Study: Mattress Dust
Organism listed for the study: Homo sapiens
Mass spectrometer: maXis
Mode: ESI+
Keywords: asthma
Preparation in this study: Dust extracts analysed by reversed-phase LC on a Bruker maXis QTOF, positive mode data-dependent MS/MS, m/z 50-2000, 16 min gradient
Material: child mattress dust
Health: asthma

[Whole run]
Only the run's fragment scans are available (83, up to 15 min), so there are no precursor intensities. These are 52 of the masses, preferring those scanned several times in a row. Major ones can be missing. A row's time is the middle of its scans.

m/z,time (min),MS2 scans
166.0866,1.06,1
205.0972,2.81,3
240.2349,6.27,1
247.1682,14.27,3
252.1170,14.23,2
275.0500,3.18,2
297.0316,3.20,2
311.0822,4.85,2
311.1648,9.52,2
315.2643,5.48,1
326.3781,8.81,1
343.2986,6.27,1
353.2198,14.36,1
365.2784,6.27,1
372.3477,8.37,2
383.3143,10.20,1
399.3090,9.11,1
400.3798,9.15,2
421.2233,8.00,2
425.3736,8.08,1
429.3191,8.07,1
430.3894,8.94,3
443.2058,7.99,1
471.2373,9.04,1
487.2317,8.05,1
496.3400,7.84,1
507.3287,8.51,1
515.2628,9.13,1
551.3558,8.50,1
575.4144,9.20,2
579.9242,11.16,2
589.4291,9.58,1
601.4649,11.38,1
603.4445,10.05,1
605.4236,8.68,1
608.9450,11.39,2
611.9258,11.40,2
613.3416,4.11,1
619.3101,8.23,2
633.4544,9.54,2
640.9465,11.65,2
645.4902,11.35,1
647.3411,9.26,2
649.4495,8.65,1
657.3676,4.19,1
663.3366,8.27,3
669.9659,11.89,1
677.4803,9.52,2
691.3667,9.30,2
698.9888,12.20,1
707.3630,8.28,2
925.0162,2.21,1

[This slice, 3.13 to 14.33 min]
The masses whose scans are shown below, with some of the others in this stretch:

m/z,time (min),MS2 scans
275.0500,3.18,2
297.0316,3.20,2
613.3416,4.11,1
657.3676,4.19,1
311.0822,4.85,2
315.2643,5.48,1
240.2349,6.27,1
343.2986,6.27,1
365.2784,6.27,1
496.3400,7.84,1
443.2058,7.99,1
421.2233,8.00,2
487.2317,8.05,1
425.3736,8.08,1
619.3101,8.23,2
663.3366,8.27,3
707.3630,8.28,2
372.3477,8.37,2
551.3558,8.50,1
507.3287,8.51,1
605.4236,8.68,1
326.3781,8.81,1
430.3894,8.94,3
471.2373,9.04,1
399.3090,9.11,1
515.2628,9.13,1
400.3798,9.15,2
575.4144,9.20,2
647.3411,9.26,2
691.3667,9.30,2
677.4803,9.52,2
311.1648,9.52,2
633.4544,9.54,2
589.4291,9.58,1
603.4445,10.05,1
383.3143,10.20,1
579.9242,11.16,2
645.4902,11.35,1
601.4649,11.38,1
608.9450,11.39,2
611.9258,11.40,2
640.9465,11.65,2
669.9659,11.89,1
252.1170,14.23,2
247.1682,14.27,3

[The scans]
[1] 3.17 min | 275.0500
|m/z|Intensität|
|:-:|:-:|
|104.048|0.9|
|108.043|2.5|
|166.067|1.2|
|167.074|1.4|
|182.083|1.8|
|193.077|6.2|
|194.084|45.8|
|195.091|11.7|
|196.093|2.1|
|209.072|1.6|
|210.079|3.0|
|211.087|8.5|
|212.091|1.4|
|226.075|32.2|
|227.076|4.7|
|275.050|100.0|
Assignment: C13H10N2O3S, seen as [M+H]+. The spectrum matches Ensulizole, O=S(=O)(O)c1ccc2[nH]c(-c3ccccc3)nc2c1 (MSI level 2).
Peak assignments:
  108.043 = C6H6NO+
  193.077 = C13H9N2+ (piece *c1ccc2[nH]c(-c3ccccc3)nc2c1)
  195.091 = C13H11N2+ (piece *c1ccc2[nH]c(-c3ccccc3)nc2c1)
  211.087 = C13H11N2O+ (loss of O2S)
  275.050 = C13H11N2O3S+ precursor

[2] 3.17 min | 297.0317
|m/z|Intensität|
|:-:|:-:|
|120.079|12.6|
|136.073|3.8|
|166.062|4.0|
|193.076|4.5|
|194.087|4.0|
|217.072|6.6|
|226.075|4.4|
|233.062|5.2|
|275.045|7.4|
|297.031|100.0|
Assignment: Comes out with scan 1, and the two masses fit one molecule, C13H10N2O3S, as [M+H]+ there and [M+Na]+ here. The ion is then C13H10N2NaO3S+.

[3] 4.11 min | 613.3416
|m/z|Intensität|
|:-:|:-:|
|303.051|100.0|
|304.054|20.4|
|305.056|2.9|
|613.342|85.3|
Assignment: Ion formula C26H54NaO14+; adduct and structure open. This ion alone may not settle the call.

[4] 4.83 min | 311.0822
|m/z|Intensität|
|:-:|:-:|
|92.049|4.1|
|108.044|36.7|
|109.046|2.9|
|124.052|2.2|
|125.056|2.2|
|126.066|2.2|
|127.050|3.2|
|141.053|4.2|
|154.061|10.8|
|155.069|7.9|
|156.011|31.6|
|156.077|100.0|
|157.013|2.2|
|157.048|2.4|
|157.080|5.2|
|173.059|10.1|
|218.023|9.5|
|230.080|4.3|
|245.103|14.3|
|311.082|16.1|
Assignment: [M+H]+ of C12H14N4O4S, probably Sulfadimethoxine, COc1cc(NS(=O)(=O)c2ccc(N)cc2)nc(OC)n1. (p = 0.78). Likely class: Benzene and substituted derivatives.
Peak assignments:
  92.049 = C6H6N+ (piece *c1ccc(N)cc1)
  108.044 = C6H6NO+
  154.061 = C6H8N3O2+ (piece *Nc1cc(OC)nc(OC)n1)
  155.069 = C8H11O3+
  156.011 = C6H6NO2S+ (piece *S(=O)(=O)c1ccc(N)cc1)
  156.077 = C6H10N3O2+ (piece *Nc1cc(OC)nc(OC)n1)
  218.023 = C6H8N3O4S+ (piece *S(=O)(=O)Nc1cc(OC)nc(OC)n1)
  245.103 = C12H13N4O2+ (loss of H2O2S)
  311.082 = C12H15N4O4S+ precursor
Chance of each structure for C12H14N4O4S [M+H]+:
  Sulfadimethoxine, COc1cc(NS(=O)(=O)c2ccc(N)cc2)nc(OC)n1 (78%)
  sulphamoprine, COc1cc(OC)nc(NS(=O)(=O)c2ccc(N)cc2)n1 (9%)
  Sulfadoxine, COc1ncnc(NS(=O)(=O)c2ccc(N)cc2)c1OC (5%)
  none of these (8%)

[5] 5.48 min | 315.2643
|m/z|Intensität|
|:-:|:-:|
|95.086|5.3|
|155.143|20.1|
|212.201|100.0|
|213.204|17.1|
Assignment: Tentatively 2-[3-(decanoylamino)propyl-dimethylazaniumyl]acetate, CCCCCCCCCC(=O)NCCC[N+](C)(C)CC(=O)[O-] (C17H34N2O3, [M+H]+). (p = 0.54).
Peak assignments:
  95.086 = C7H11+
  155.143 = C10H19O+
  212.201 = C13H26NO+
Chance of each structure for C17H34N2O3 [M+H]+:
  2-[3-(decanoylamino)propyl-dimethylazaniumyl]acetate, CCCCCCCCCC(=O)NCCC[N+](C)(C)CC(=O)[O-] (54%)
  none of these (46%)

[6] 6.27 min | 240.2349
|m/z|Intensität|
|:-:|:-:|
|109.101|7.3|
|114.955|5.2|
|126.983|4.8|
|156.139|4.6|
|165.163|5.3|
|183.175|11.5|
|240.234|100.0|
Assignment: Likely formula C15H29NO ([M+H]+, ion C15H30NO+). (p = 0.79).
Peak assignments:
  109.101 = C8H13+
  156.139 = C9H18NO+ (loss of C6H12)
  165.163 = C12H21+ (loss of C3H9NO)
  183.175 = C12H23O+ (loss of C3H7N)
  240.234 = C15H30NO+ precursor

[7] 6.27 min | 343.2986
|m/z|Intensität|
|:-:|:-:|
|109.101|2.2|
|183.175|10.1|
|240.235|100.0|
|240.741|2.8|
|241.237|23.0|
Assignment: Ion formula C19H39N2O3+; adduct and structure open. This ion alone may not settle the call. Much of the strong signal is not assigned to this ion.

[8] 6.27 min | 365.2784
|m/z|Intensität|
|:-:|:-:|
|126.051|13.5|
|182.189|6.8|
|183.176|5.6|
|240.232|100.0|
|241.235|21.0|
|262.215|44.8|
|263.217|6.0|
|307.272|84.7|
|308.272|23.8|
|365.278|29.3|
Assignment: [M+Na]+ of C19H38N2O3: Lauramidopropyl betaine, CCCCCCCCCCCC(=O)NCCC[N+](C)(C)CC(=O)[O-], or an isomer much like it. (p = 0.97). Likely class: Carboxylic acids and derivatives.
Peak assignments:
  126.051 = C4H9NNaO2+
  182.189 = C12H24N+
  240.232 = C15H30NO+
  365.278 = C19H38N2NaO3+ precursor

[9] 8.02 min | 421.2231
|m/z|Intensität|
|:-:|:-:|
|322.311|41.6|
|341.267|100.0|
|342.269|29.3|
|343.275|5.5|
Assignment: [M+Na]+ of C18H38O7S; a weak lead is 2-[2-(2-dodecoxyethoxy)ethoxy]ethyl hydrogen sulfate, CCCCCCCCCCCCOCCOCCOCCOS(=O)(=O)O or something close to it. (p = 0.52). Likely class: Organic sulfuric acids and derivatives.
Peak assignments:
  341.267 = C18H38NaO4+ (loss of SO3)

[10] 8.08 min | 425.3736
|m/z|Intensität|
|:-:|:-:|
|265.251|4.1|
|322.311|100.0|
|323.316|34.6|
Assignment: [M+H]+ of C25H48N2O3; a weak lead is CCCCCCCCC=CCCCCCCCC(=O)NCCC[N+](C)(C)CC(=O)[O-] or something close to it. (p = 0.68). Likely class: Carboxylic acids and derivatives.
Peak assignments:
  265.251 = C18H33O+
  322.311 = C21H40NO+

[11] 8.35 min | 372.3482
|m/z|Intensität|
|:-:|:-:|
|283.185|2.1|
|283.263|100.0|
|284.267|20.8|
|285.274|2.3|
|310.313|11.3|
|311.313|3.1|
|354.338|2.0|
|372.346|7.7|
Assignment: Likely formula C22H45NO3 ([M+H]+, ion C22H46NO3+). (p = 0.82).
Peak assignments:
  283.263 = C18H35O2+ (loss of C4H11NO)
  310.313 = C20H40NO+ (loss of C2H6O2)
  372.346 = C22H46NO3+ precursor
Chance of each structure for C22H46NO3 [M]+:
  2-hexadecanoyloxyethyl-(2-hydroxyethyl)-dimethylazanium, CCCCCCCCCCCCCCCC(=O)OCC[N+](C)(C)CCO (11%)
  none of these (89%)

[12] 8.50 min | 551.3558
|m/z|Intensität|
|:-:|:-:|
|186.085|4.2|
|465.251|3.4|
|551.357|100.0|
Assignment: Likely formula C29H52O8 ([M+Na]+, ion C29H52NaO8+). A better scan would help confirm this. (p = 0.91).
Peak assignments:
  465.251 = C23H38NaO8+ (loss of C6H14)
  551.357 = C29H52NaO8+ precursor
Chance of each structure for C29H52O8 [M+Na]+:
  CCCCCCC(C)(C)c1ccc(OCCOCCOCCOCCOCCOCCOCCO)cc1 (43%)
  CCC(C)(C)CC(C)(C)c1ccc(OCCOCCOCCOCCOCCOCCOCCO)cc1 (in silico) (3%)
  none of these (54%)

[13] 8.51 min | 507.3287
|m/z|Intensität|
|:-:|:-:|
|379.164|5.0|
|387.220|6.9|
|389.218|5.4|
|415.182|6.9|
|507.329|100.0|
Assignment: Best ion formula, uncertain: C29H47O7+. A better scan would help confirm this.

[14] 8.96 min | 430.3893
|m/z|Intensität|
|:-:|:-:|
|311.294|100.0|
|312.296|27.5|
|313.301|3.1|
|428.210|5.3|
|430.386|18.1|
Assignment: [M]+ of C25H52NO4; a weak lead is bis(2-hydroxyethyl)-methyl-(2-octadecanoyloxyethyl)azanium, CCCCCCCCCCCCCCCCCC(=O)OCC[N+](C)(CCO)CCO or something close to it. (p = 0.62).
Peak assignments:
  311.294 = C20H39O2+
  430.386 = C25H52NO4+ precursor

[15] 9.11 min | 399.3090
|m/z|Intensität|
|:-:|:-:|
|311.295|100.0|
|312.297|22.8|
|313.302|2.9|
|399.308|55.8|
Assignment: [M+Na]+ of C21H44O5; a weak lead is 2-[2-[2-(2-tridecan-7-yloxyethoxy)ethoxy]ethoxy]ethanol, CCCCCCC(CCCCCC)OCCOCCOCCOCCO or something close to it. (p = 0.52). Likely class: Organooxygen compounds. This ion alone may not settle the call.
Peak assignments:
  311.295 = C20H39O2+
  399.308 = C21H44NaO5+ precursor

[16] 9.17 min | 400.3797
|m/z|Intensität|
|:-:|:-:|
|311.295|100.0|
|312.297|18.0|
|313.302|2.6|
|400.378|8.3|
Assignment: [M]+ of C24H50NO3; a weak lead is 2-hydroxyethyl-dimethyl-(2-octadecanoyloxyethyl)azanium, CCCCCCCCCCCCCCCCCC(=O)OCC[N+](C)(C)CCO or something close to it. (p = 0.59).
Peak assignments:
  311.295 = C20H39O2+ (loss of C4H11NO)
  400.378 = C24H50NO3+ precursor

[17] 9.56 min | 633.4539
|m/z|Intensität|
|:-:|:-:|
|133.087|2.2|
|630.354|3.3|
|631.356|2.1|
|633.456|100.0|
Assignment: Ion formula C32H66NaO10+; adduct and structure open. This ion alone may not settle the call.

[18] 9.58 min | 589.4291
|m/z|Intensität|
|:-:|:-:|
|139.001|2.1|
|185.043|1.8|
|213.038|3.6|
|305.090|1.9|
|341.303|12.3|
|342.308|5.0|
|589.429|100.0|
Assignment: Best ion formula, uncertain: C32H61O9+. A better scan would help confirm this. (p = 0.78).
Peak assignments:
  185.043 = C8H9O5+
  213.038 = C9H9O6+
  341.303 = C21H41O3+
  589.429 = C32H61O9+ precursor
Chance of each structure for C32H60O9 [M+H]+:
  C=C(C)C(=O)OCCOCCOCCOCCOCCOCCOC(=O)CCCCCCCCCCCCCCC (16%)
  none of these (84%)

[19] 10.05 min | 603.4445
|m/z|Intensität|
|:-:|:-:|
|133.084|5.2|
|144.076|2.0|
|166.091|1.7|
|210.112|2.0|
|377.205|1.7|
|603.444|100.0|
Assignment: Likely formula C31H64O9 ([M+Na]+, ion C31H64NaO9+). A better scan would help confirm this. (p = 0.77).
Chance of each structure for C31H64O9 [M+Na]+:
  CCCCCCCCCCCCCOCCOCCOCCOCCOCCOCCOCCOCCOCC (12%)
  CCCCCCCCCCCCCCCOCCOCCOCCOCCOCCOCCOCCOCCO (4%)
  CCCCCCCCCCCCOCC(C)OCC(C)OCC(C)OCCOCCOCCOCCOCCO (3%)
  none of these (81%)

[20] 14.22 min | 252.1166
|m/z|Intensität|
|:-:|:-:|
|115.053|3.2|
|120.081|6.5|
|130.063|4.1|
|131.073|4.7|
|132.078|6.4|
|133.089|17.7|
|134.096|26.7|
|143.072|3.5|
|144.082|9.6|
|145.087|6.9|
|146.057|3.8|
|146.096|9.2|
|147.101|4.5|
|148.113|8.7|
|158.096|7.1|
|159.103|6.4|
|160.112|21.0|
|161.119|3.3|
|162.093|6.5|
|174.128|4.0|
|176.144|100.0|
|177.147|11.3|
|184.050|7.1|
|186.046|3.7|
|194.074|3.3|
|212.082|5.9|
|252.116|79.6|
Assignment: Formula candidates: C12H18N3OS+, score 0.26.

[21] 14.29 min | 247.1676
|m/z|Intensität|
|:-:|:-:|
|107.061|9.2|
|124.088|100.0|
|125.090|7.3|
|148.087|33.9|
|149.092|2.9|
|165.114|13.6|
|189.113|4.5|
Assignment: Best ion formula, uncertain: C12H19N6+. (p = 0.74).
Peak assignments:
  107.061 = C6H7N2+
  124.088 = C6H10N3+
  148.087 = C8H10N3+ (loss of C4H9N3)
  165.114 = C8H13N4+ (loss of C4H6N2)
  189.113 = C10H13N4+ (loss of C2H6N2)

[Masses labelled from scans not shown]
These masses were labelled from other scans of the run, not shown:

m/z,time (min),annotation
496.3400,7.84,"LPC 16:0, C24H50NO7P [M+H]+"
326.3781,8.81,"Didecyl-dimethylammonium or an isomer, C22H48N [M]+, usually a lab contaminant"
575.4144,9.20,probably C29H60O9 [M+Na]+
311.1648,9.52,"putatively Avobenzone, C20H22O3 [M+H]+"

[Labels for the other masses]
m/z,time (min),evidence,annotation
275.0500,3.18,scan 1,"putatively Ensulizole, C13H10N2O3S [M+H]+, usually a lab contaminant"
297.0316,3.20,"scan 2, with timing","probably [M+Na]+ of the molecule that gives 275.0500 (putatively Ensulizole), usually a lab contaminant"
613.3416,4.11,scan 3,probably C26H54NaO14+
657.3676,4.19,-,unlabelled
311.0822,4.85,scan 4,"likely Sulfadimethoxine, C12H14N4O4S [M+H]+, often an added standard"
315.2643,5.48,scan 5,"tentatively 2-[3-(decanoylamino)propyl-dimethylazaniumyl]acetate, C17H34N2O3 [M+H]+, usually a lab contaminant"
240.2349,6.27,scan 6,probably C15H29NO [M+H]+
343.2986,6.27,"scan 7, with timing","probably [M+H]+ of the molecule that gives 365.2784 (Lauramidopropyl betaine or an isomer), usually a lab contaminant"
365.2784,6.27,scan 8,"Lauramidopropyl betaine or an isomer, C19H38N2O3 [M+Na]+, usually a lab contaminant"
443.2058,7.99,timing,"probably [M+2Na-H]+ of the molecule that gives 421.2233 (C18H38O7S), usually a lab contaminant"
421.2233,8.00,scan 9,"tentatively 2-[2-(2-dodecoxyethoxy)ethoxy]ethyl hydrogen sulfate or an isomer, C18H38O7S [M+Na]+, usually a lab contaminant"
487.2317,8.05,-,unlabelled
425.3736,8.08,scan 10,"tentatively CCCCCCCCC=CCCCCCCCC(=O)NCCC[N+](C)(C)CC(=O)[O-] or an isomer, C25H48N2O3 [M+H]+, usually a lab contaminant"
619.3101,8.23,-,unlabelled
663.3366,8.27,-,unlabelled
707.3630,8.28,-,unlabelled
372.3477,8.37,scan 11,probably C22H45NO3 [M+H]+
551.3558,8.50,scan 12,probably C29H52O8 [M+Na]+
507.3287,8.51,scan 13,tentatively C29H47O7+
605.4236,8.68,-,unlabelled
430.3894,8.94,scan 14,"tentatively bis(2-hydroxyethyl)-methyl-(2-octadecanoyloxyethyl)azanium or an isomer, C25H52NO4 [M]+, usually a lab contaminant"
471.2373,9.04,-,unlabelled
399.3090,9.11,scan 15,"tentatively 2-[2-[2-(2-tridecan-7-yloxyethoxy)ethoxy]ethoxy]ethanol or an isomer, C21H44O5 [M+Na]+, usually a lab contaminant"
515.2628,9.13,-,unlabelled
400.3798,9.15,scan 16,"tentatively 2-hydroxyethyl-dimethyl-(2-octadecanoyloxyethyl)azanium or an isomer, C24H50NO3 [M]+, usually a lab contaminant"
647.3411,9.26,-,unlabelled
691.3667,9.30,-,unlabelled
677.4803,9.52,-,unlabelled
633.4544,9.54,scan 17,probably C32H66NaO10+
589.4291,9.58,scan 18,tentatively C32H61O9+
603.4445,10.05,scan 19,probably C31H64O9 [M+Na]+
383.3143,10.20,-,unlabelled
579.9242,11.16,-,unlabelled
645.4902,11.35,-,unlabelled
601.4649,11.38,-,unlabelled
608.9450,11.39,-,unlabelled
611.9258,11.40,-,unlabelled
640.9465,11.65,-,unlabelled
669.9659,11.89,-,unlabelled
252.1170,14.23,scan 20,unlabelled
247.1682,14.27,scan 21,tentatively C12H19N6+

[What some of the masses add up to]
- At 3.18 min, 2 masses probably come from one molecule, putatively Ensulizole (C13H10N2O3S), usually a lab contaminant: 275.0500 [M+H]+ and 297.0316 [M+Na]+.
- At 6.27 min, 2 masses probably come from one molecule, Lauramidopropyl betaine or an isomer (C19H38N2O3), usually a lab contaminant: 365.2784 [M+Na]+ and 343.2986 [M+H]+.
- At 8.00 min, 2 masses probably come from one molecule, tentatively 2-[2-(2-dodecoxyethoxy)ethoxy]ethyl hydrogen sulfate or an isomer (C18H38O7S), usually a lab contaminant: 421.2233 [M+Na]+ and 443.2058 [M+2Na-H]+.